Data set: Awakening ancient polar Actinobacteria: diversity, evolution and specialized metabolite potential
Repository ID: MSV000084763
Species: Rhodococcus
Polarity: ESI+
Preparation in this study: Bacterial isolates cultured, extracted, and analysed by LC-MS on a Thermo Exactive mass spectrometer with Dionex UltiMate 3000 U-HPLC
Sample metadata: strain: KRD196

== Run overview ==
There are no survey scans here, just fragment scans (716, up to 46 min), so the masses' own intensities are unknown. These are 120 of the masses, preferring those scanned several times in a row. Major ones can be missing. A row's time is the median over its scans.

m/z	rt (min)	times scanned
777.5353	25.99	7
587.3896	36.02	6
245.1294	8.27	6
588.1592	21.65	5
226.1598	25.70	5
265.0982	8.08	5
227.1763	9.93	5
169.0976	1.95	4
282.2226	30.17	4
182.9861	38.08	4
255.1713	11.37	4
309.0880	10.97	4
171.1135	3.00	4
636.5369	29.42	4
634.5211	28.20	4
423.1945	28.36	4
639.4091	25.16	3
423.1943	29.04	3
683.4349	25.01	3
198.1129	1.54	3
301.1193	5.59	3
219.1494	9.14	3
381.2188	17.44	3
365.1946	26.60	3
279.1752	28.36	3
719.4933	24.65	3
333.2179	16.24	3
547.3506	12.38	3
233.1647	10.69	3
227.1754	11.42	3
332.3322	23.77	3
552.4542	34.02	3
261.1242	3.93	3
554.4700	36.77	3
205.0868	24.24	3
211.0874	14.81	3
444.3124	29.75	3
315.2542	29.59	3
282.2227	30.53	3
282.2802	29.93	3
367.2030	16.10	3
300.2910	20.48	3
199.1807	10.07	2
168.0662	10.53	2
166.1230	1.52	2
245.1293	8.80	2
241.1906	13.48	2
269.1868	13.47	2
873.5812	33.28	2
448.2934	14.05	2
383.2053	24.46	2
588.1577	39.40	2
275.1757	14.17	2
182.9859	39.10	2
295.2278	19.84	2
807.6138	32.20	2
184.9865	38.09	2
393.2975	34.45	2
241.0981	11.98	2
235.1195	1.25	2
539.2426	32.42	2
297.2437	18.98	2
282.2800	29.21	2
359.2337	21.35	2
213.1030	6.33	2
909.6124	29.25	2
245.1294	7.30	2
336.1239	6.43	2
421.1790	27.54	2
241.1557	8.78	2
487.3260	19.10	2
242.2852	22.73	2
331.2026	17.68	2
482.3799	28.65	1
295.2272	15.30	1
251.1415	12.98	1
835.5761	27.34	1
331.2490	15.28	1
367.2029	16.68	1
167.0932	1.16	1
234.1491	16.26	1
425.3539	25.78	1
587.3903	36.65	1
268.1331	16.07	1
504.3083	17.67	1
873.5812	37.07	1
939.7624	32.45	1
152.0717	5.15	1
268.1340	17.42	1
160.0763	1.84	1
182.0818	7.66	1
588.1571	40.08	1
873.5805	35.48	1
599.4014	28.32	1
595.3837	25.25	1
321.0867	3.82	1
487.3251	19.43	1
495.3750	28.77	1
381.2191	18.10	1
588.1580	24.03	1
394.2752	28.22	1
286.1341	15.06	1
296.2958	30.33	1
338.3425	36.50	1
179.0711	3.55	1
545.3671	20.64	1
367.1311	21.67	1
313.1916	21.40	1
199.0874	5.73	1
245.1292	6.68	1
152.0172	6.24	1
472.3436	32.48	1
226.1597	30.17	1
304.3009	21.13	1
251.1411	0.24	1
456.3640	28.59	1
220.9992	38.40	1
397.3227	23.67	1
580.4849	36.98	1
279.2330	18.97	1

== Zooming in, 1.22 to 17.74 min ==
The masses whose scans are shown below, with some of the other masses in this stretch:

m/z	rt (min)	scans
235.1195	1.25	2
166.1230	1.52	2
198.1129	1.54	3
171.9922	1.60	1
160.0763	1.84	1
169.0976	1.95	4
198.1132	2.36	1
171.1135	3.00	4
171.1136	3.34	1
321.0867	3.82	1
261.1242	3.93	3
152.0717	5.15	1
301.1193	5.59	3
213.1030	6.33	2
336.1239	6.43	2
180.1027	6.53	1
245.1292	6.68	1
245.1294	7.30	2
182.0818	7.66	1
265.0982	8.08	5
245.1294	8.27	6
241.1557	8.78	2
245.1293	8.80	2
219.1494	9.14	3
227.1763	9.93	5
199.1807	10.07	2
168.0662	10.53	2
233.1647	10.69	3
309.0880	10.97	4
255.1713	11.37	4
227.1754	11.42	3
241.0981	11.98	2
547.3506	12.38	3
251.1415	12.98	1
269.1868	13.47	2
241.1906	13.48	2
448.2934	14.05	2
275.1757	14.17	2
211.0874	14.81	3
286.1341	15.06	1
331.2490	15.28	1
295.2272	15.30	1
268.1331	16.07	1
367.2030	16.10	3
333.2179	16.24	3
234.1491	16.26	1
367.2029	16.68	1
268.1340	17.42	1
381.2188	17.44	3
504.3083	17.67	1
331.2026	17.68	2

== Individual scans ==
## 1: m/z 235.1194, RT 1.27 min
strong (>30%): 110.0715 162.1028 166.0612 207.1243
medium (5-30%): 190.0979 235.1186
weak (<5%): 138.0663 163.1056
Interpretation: Level 3: C11H14N4O2 | [M+H]+ | Cyclo(his-pro) or isomer | O=C1NC(Cc2cnc[nH]2)C(=O)N2CCCC12.
Peak formulas, by exact mass:
  235.1186 C11H15N4O2+ (precursor)
  207.1243 C10H15N4O+ loss of CO
  190.0979 C10H12N3O+ loss of CH3NO
  166.0612 C7H8N3O2+ loss of C4H7N
  162.1028 C9H12N3+ loss of C2H3NO2
  138.0663 C6H8N3O+ loss of C5H7NO
  110.0715 C5H8N3+

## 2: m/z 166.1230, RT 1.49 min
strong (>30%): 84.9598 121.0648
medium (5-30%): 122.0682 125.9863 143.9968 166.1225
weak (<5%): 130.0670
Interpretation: Composition C10H16NO+; not identified further. Confidence 0.99.
Peak formulas, by exact mass:
  166.1225 C10H16NO+ (precursor)
  121.0648 C8H9O+ loss of C2H7N

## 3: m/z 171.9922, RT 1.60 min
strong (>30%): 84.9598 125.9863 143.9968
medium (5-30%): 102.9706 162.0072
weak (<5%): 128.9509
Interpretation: Reads as inorganic or metal-containing ion. Confidence 0.80.

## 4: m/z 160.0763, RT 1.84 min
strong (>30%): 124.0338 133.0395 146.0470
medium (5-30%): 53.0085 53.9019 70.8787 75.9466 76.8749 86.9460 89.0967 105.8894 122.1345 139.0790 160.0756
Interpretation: Tentative composition C10H10NO+. Much of the strong signal is not assigned to this ion.

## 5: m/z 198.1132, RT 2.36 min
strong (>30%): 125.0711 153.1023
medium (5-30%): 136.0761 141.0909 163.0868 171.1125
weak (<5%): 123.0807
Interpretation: Tentative composition C10H16NO3+. The call may need more than this one scan. Much of the strong signal is not assigned to this ion.

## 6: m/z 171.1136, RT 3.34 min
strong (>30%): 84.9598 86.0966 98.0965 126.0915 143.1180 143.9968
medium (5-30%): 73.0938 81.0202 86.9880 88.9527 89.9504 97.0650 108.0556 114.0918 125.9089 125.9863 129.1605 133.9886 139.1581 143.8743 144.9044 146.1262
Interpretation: Ion C8H15N2O2+, likely [M+H]+ of C8H14N2O2; structure open. Confidence 0.94.
Peak formulas, by exact mass:
  143.1180 C7H15N2O+ loss of CO
  126.0915 C7H12NO+ loss of CH3NO
  114.0918 C6H12NO+ loss of C2H3NO
  98.0965 C6H12N+ loss of C2H3NO2
  97.0650 C6H9O+ loss of C2H6N2O
  86.0966 C5H12N+ loss of C3H3NO2
Chance of each structure for C8H14N2O2 [M+H]+:
  5,5-diethyl-1,3-diazinane-4,6-dione, CCC1(CC)C(=O)NCNC1=O 0.13
  3,3-diethylpiperazine-2,5-dione, CCC1(CC)NC(=O)CNC1=O 0.06
  3-(2-methylpropyl)piperazine-2,5-dione, CC(C)CC1NC(=O)CNC1=O 0.04
  3,3-diethylpiperazine-2,6-dione, CCC1(CC)NCC(=O)NC1=O 0.04
  something else 0.73

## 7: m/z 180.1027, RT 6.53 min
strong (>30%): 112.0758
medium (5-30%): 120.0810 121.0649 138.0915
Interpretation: Ion C10H14NO2+, likely [M+H]+ of C10H13NO2; structure open. Confidence 0.93.
Peak formulas, by exact mass:
  138.0915 C8H12NO+ loss of C2H2O
  121.0649 C8H9O+ loss of C2H5NO
  120.0810 C8H10N+ loss of C2H4O2
  112.0758 C6H10NO+ loss of C4H4O
Chance of each structure for C10H13NO2 [M+H]+:
  1-(1,3,3a,4,7,7a-hexahydro-4,7-epoxyisoindol-2-yl)ethanone, CC(=O)N1CC2C3C=CC(O3)C2C1 0.34
  something else 0.66

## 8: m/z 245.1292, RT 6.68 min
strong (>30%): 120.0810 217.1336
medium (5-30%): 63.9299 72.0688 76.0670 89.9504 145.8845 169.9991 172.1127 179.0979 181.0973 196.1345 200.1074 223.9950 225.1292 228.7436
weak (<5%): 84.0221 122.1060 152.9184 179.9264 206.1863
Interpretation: Tentative composition C14H17N2O2+. This scan alone may not settle the call. Confidence 0.85.
Peak formulas, by exact mass:
  217.1336 C13H17N2O+ loss of CO
  200.1074 C13H14NO+ loss of CH3NO
  181.0973 C9H13N2O2+ loss of C5H4
  172.1127 C12H14N+ loss of C2H3NO2
  120.0810 C8H10N+

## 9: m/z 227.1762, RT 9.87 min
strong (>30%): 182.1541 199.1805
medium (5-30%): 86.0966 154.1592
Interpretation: Ion C12H23N2O2+, likely [M+H]+ of C12H22N2O2; structure open. Confidence 0.99.
Peak formulas, by exact mass:
  199.1805 C11H23N2O+ loss of CO
  182.1541 C11H20NO+ loss of CH3NO
  154.1592 C10H20N+ loss of C2H3NO2
  86.0966 C5H12N+
Chance of each structure for C12H22N2O2 [M+H]+:
  Cyclo(L-leucyl-leucyl), CC(C)CC1NC(=O)C(CC(C)C)NC1=O 0.28
  Cyclo-(Leu-Ile), CCC(C)C1N=C(O)C(CC(C)C)N=C1O 0.14
  cyclo(L-isoleucyl-isoleucyl), CCC(C)C1NC(=O)C(C(C)CC)NC1=O 0.07
  something else 0.51

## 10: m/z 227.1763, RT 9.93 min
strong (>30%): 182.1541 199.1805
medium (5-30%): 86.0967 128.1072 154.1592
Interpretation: Ion C12H23N2O2+, likely [M+H]+ of C12H22N2O2; structure open. Confidence 0.99.
Peak formulas, by exact mass:
  199.1805 C11H23N2O+ loss of CO
  182.1541 C11H20NO+ loss of CH3NO
  154.1592 C10H20N+ loss of C2H3NO2
  128.1072 C7H14NO+ loss of C5H9NO
  86.0967 C5H12N+
Chance of each structure for C12H22N2O2 [M+H]+:
  Cyclo(L-leucyl-leucyl), CC(C)CC1NC(=O)C(CC(C)C)NC1=O 0.28
  Cyclo-(Leu-Ile), CCC(C)C1N=C(O)C(CC(C)C)N=C1O 0.14
  cyclo(L-isoleucyl-isoleucyl), CCC(C)C1NC(=O)C(C(C)CC)NC1=O 0.07
  something else 0.51

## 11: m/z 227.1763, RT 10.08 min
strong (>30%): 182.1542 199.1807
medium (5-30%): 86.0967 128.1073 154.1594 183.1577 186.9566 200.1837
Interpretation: Ion C12H23N2O2+, likely [M+H]+ of C12H22N2O2; structure open. Confidence 0.98.
Peak formulas, by exact mass:
  199.1807 C11H23N2O+ loss of CO
  182.1542 C11H20NO+ loss of CH3NO
  154.1594 C10H20N+ loss of C2H3NO2
  128.1073 C7H14NO+ loss of C5H9NO
  86.0967 C5H12N+
Chance of each structure for C12H22N2O2 [M+H]+:
  Cyclo(L-leucyl-leucyl), CC(C)CC1NC(=O)C(CC(C)C)NC1=O 0.28
  Cyclo-(Leu-Ile), CCC(C)C1N=C(O)C(CC(C)C)N=C1O 0.14
  cyclo(L-isoleucyl-isoleucyl), CCC(C)C1NC(=O)C(C(C)CC)NC1=O 0.07
  something else 0.51

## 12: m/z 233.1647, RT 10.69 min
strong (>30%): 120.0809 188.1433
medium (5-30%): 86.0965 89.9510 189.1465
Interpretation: Composition C14H21N2O+; not identified further. Confidence 0.99.
Peak formulas, by exact mass:
  188.1433 C13H18N+ loss of CH3NO
  120.0809 C8H10N+
  86.0965 C5H12N+

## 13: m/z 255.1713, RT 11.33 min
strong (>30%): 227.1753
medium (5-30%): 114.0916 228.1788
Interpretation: Ion C13H23N2O3+, likely [M+H]+ of C13H22N2O3; structure open. Confidence 0.89.
Peak formulas, by exact mass:
  227.1753 C12H23N2O2+ loss of CO
  114.0916 C6H12NO+

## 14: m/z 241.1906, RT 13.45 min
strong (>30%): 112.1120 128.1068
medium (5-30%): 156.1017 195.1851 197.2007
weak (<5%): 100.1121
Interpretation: Mass differences fit CO2 to 197.2007, CH2O2 to 195.1851.

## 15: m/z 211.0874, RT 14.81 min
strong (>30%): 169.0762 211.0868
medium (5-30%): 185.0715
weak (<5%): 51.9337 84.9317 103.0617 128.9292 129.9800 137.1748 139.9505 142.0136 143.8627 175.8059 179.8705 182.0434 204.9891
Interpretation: Ion C13H11N2O+, likely [M+H]+ of C13H10N2O; structure open. Confidence 0.92.
Peak formulas, by exact mass:
  211.0868 C13H11N2O+ (precursor)
  185.0715 C11H9N2O+ loss of C2H2
  169.0762 C11H9N2+ loss of C2H2O
Chance of each structure for C13H10N2O [M+H]+:
  1-acetyl beta carboline, CC(=O)c1nccc2c1[nH]c1ccccc12 0.27
  1-(9H-pyrido[3,4-b]indol-3-yl)ethanone, CC(=O)c1cc2c(cn1)[nH]c1ccccc12 0.04
  1-pyrido[4,3-b]indol-5-ylethanone, CC(=O)n1c2ccccc2c2cnccc21 0.04
  something else 0.65

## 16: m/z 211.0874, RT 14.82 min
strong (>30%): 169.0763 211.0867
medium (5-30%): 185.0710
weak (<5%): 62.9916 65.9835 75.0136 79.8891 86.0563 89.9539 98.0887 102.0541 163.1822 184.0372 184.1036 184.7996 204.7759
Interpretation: Ion C13H11N2O+, likely [M+H]+ of C13H10N2O; structure open. Confidence 0.93.
Peak formulas, by exact mass:
  211.0867 C13H11N2O+ (precursor)
  185.0710 C11H9N2O+ loss of C2H2
  169.0763 C11H9N2+ loss of C2H2O
Chance of each structure for C13H10N2O [M+H]+:
  1-acetyl beta carboline, CC(=O)c1nccc2c1[nH]c1ccccc12 0.14
  1-pyrido[4,3-b]indol-5-ylethanone, CC(=O)n1c2ccccc2c2cnccc21 0.03
  1-(9H-pyrido[3,4-b]indol-3-yl)ethanone, CC(=O)c1cc2c(cn1)[nH]c1ccccc12 0.03
  something else 0.80

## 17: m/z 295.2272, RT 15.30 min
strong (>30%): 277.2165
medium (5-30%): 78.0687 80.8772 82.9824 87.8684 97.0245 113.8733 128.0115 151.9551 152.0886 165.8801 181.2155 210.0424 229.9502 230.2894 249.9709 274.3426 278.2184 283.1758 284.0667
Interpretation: Tentative composition C18H31O3+. This ion alone may not settle the call. Confidence 0.66.
Peak formulas, by exact mass:
  277.2165 C18H29O2+ loss of H2O

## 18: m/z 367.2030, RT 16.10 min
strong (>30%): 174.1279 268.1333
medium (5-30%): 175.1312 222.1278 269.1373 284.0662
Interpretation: Ion C22H27N2O3+, likely [M+H]+ of C22H26N2O3; structure open. Confidence 0.98. Likely class: Carboxylic acids and derivatives.
Peak formulas, by exact mass:
  268.1333 C17H18NO2+ loss of C5H9NO
  222.1278 C16H16N+
  174.1279 C12H16N+
Chance of each structure for C22H26N2O3 [M+H]+:
  O=C(O)C(Cc1ccccc1)NC(Cc1ccccc1)C(=O)N1CCCC1 (in silico) 0.11
  CC(C)C(N)C(=O)N1Cc2ccccc2CC1C(=O)OCc1ccccc1 0.05
  something else 0.84

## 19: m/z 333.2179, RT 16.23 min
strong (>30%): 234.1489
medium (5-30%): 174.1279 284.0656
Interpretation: Ion C19H29N2O3+, likely [M+H]+ of C19H28N2O3; structure open. Confidence 0.95. Likely class: Carboxylic acids and derivatives.
Peak formulas, by exact mass:
  234.1489 C14H20NO2+ loss of C5H9NO
  174.1279 C12H16N+
Chance of each structure for C19H28N2O3 [M+H]+:
  CC(C)CC(NC(Cc1ccccc1)C(=O)N1CCCC1)C(=O)O (in silico) 0.13
  something else 0.87

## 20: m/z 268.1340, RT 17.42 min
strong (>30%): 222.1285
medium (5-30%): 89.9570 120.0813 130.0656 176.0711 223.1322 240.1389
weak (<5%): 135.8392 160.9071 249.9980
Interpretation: Composition C17H18NO2+; not identified further. Possibly formed in the source. Confidence 0.91.
Peak formulas, by exact mass:
  240.1389 C16H18NO+ loss of CO
  222.1285 C16H16N+ loss of CH2O2
  176.0711 C10H10NO2+ loss of C7H8
  130.0656 C9H8N+
  120.0813 C8H10N+

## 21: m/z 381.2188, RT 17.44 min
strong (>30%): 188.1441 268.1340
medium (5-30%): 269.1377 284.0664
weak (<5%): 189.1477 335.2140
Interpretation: Ion C23H29N2O3+, likely [M+H]+ of C23H28N2O3; structure open. Confidence 0.93. Likely class: Carboxylic acids and derivatives.
Peak formulas, by exact mass:
  268.1340 C17H18NO2+
  188.1441 C13H18N+

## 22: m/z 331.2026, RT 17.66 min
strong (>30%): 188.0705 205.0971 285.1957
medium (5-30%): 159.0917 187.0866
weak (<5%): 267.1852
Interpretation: [M+H]+, C19H26N2O3, c12ccccc1c(CC(NC(=O)CCCCCCC)C(=O)O)c[nH]2, Trp-C8:0 [level 2].
Peak formulas, by exact mass:
  285.1957 C18H25N2O+ loss of CH2O2
  205.0971 C11H13N2O2+ (piece *NC(Cc1c[nH]c2ccccc12)C(=O)O)
  188.0705 C11H10NO2+ (piece *C(Cc1c[nH]c2ccccc12)C(=O)O)
  187.0866 C11H11N2O+
  159.0917 C10H11N2+ tryptophan immonium

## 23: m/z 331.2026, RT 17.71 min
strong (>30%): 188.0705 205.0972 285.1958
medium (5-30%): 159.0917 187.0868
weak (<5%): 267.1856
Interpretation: Putatively Trp-C8:0 (C19H26N2O3, [M+H]+): c1[nH]c2ccccc2c1CC(NC(=O)CCCCCCC)C(=O)O.
Peak formulas, by exact mass:
  285.1958 C18H25N2O+ loss of CH2O2
  205.0972 C11H13N2O2+ (piece *NC(Cc1c[nH]c2ccccc12)C(=O)O)
  188.0705 C11H10NO2+ (piece *C(Cc1c[nH]c2ccccc12)C(=O)O)
  187.0868 C11H11N2O+
  159.0917 C10H11N2+ tryptophan immonium

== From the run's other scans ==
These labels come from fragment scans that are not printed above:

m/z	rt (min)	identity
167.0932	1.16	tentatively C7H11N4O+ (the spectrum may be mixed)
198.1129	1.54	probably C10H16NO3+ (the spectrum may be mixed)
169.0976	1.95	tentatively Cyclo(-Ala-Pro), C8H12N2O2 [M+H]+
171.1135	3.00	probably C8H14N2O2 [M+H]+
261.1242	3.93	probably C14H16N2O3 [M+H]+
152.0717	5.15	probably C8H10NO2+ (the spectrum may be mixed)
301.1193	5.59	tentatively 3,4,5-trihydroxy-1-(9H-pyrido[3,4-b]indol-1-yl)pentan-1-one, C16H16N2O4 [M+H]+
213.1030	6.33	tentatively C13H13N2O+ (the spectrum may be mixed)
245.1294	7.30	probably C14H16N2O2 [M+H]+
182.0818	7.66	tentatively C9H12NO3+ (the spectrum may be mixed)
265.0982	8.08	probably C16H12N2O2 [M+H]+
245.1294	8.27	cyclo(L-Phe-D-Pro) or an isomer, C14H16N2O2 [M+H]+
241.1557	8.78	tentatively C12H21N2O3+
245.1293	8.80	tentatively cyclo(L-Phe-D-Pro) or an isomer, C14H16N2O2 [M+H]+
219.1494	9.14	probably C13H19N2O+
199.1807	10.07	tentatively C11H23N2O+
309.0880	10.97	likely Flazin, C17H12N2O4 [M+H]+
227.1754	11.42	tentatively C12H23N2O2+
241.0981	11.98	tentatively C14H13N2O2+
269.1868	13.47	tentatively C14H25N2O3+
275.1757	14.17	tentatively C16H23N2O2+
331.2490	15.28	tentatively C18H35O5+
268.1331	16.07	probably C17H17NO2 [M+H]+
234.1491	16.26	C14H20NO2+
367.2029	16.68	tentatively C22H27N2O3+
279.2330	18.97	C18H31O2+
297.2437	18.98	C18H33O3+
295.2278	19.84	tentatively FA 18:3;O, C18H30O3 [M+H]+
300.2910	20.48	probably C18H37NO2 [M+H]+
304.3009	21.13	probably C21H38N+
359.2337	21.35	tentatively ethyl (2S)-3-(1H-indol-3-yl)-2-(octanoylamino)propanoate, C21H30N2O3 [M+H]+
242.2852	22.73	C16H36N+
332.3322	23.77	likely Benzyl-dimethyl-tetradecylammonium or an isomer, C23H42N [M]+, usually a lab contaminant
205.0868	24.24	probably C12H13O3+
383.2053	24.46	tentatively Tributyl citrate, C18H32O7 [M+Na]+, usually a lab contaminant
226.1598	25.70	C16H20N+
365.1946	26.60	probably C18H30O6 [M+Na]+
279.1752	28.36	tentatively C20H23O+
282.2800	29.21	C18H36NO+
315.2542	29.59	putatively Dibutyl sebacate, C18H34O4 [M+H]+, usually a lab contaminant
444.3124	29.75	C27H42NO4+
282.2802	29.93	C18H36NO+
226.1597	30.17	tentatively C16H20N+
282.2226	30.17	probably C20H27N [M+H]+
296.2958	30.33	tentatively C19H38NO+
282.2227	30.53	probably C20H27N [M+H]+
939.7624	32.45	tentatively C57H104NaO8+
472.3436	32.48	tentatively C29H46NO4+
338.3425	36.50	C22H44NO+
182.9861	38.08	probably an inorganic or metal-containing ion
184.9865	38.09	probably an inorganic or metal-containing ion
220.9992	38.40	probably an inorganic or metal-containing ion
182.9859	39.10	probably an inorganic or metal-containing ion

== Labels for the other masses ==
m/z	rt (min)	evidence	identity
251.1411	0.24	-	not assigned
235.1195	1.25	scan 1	tentatively Cyclo(his-pro) or an isomer, C11H14N4O2 [M+H]+
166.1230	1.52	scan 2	C10H16NO+
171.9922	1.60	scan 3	probably an inorganic or metal-containing ion
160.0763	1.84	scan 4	tentatively C10H10NO+ (the spectrum may be mixed)
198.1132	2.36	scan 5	tentatively C10H16NO3+ (the spectrum may be mixed)
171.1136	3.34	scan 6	probably C8H14N2O2 [M+H]+
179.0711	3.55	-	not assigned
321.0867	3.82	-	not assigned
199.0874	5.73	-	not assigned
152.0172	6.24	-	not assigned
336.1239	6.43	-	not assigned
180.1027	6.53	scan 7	probably C10H13NO2 [M+H]+
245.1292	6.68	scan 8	tentatively C14H17N2O2+
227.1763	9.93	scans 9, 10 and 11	probably C12H22N2O2 [M+H]+
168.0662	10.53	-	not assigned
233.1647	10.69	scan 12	C14H21N2O+
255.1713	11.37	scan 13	probably C13H22N2O3 [M+H]+
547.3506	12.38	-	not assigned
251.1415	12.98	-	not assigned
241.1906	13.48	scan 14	not assigned
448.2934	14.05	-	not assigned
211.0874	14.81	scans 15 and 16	probably C13H10N2O [M+H]+
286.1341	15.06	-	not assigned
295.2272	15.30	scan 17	tentatively C18H31O3+
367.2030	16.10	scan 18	probably C22H26N2O3 [M+H]+
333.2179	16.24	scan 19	probably C19H28N2O3 [M+H]+
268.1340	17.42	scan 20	probably C17H18NO2+
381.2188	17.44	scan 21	probably C23H28N2O3 [M+H]+
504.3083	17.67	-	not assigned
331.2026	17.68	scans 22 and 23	putatively Trp-C8:0, C19H26N2O3 [M+H]+
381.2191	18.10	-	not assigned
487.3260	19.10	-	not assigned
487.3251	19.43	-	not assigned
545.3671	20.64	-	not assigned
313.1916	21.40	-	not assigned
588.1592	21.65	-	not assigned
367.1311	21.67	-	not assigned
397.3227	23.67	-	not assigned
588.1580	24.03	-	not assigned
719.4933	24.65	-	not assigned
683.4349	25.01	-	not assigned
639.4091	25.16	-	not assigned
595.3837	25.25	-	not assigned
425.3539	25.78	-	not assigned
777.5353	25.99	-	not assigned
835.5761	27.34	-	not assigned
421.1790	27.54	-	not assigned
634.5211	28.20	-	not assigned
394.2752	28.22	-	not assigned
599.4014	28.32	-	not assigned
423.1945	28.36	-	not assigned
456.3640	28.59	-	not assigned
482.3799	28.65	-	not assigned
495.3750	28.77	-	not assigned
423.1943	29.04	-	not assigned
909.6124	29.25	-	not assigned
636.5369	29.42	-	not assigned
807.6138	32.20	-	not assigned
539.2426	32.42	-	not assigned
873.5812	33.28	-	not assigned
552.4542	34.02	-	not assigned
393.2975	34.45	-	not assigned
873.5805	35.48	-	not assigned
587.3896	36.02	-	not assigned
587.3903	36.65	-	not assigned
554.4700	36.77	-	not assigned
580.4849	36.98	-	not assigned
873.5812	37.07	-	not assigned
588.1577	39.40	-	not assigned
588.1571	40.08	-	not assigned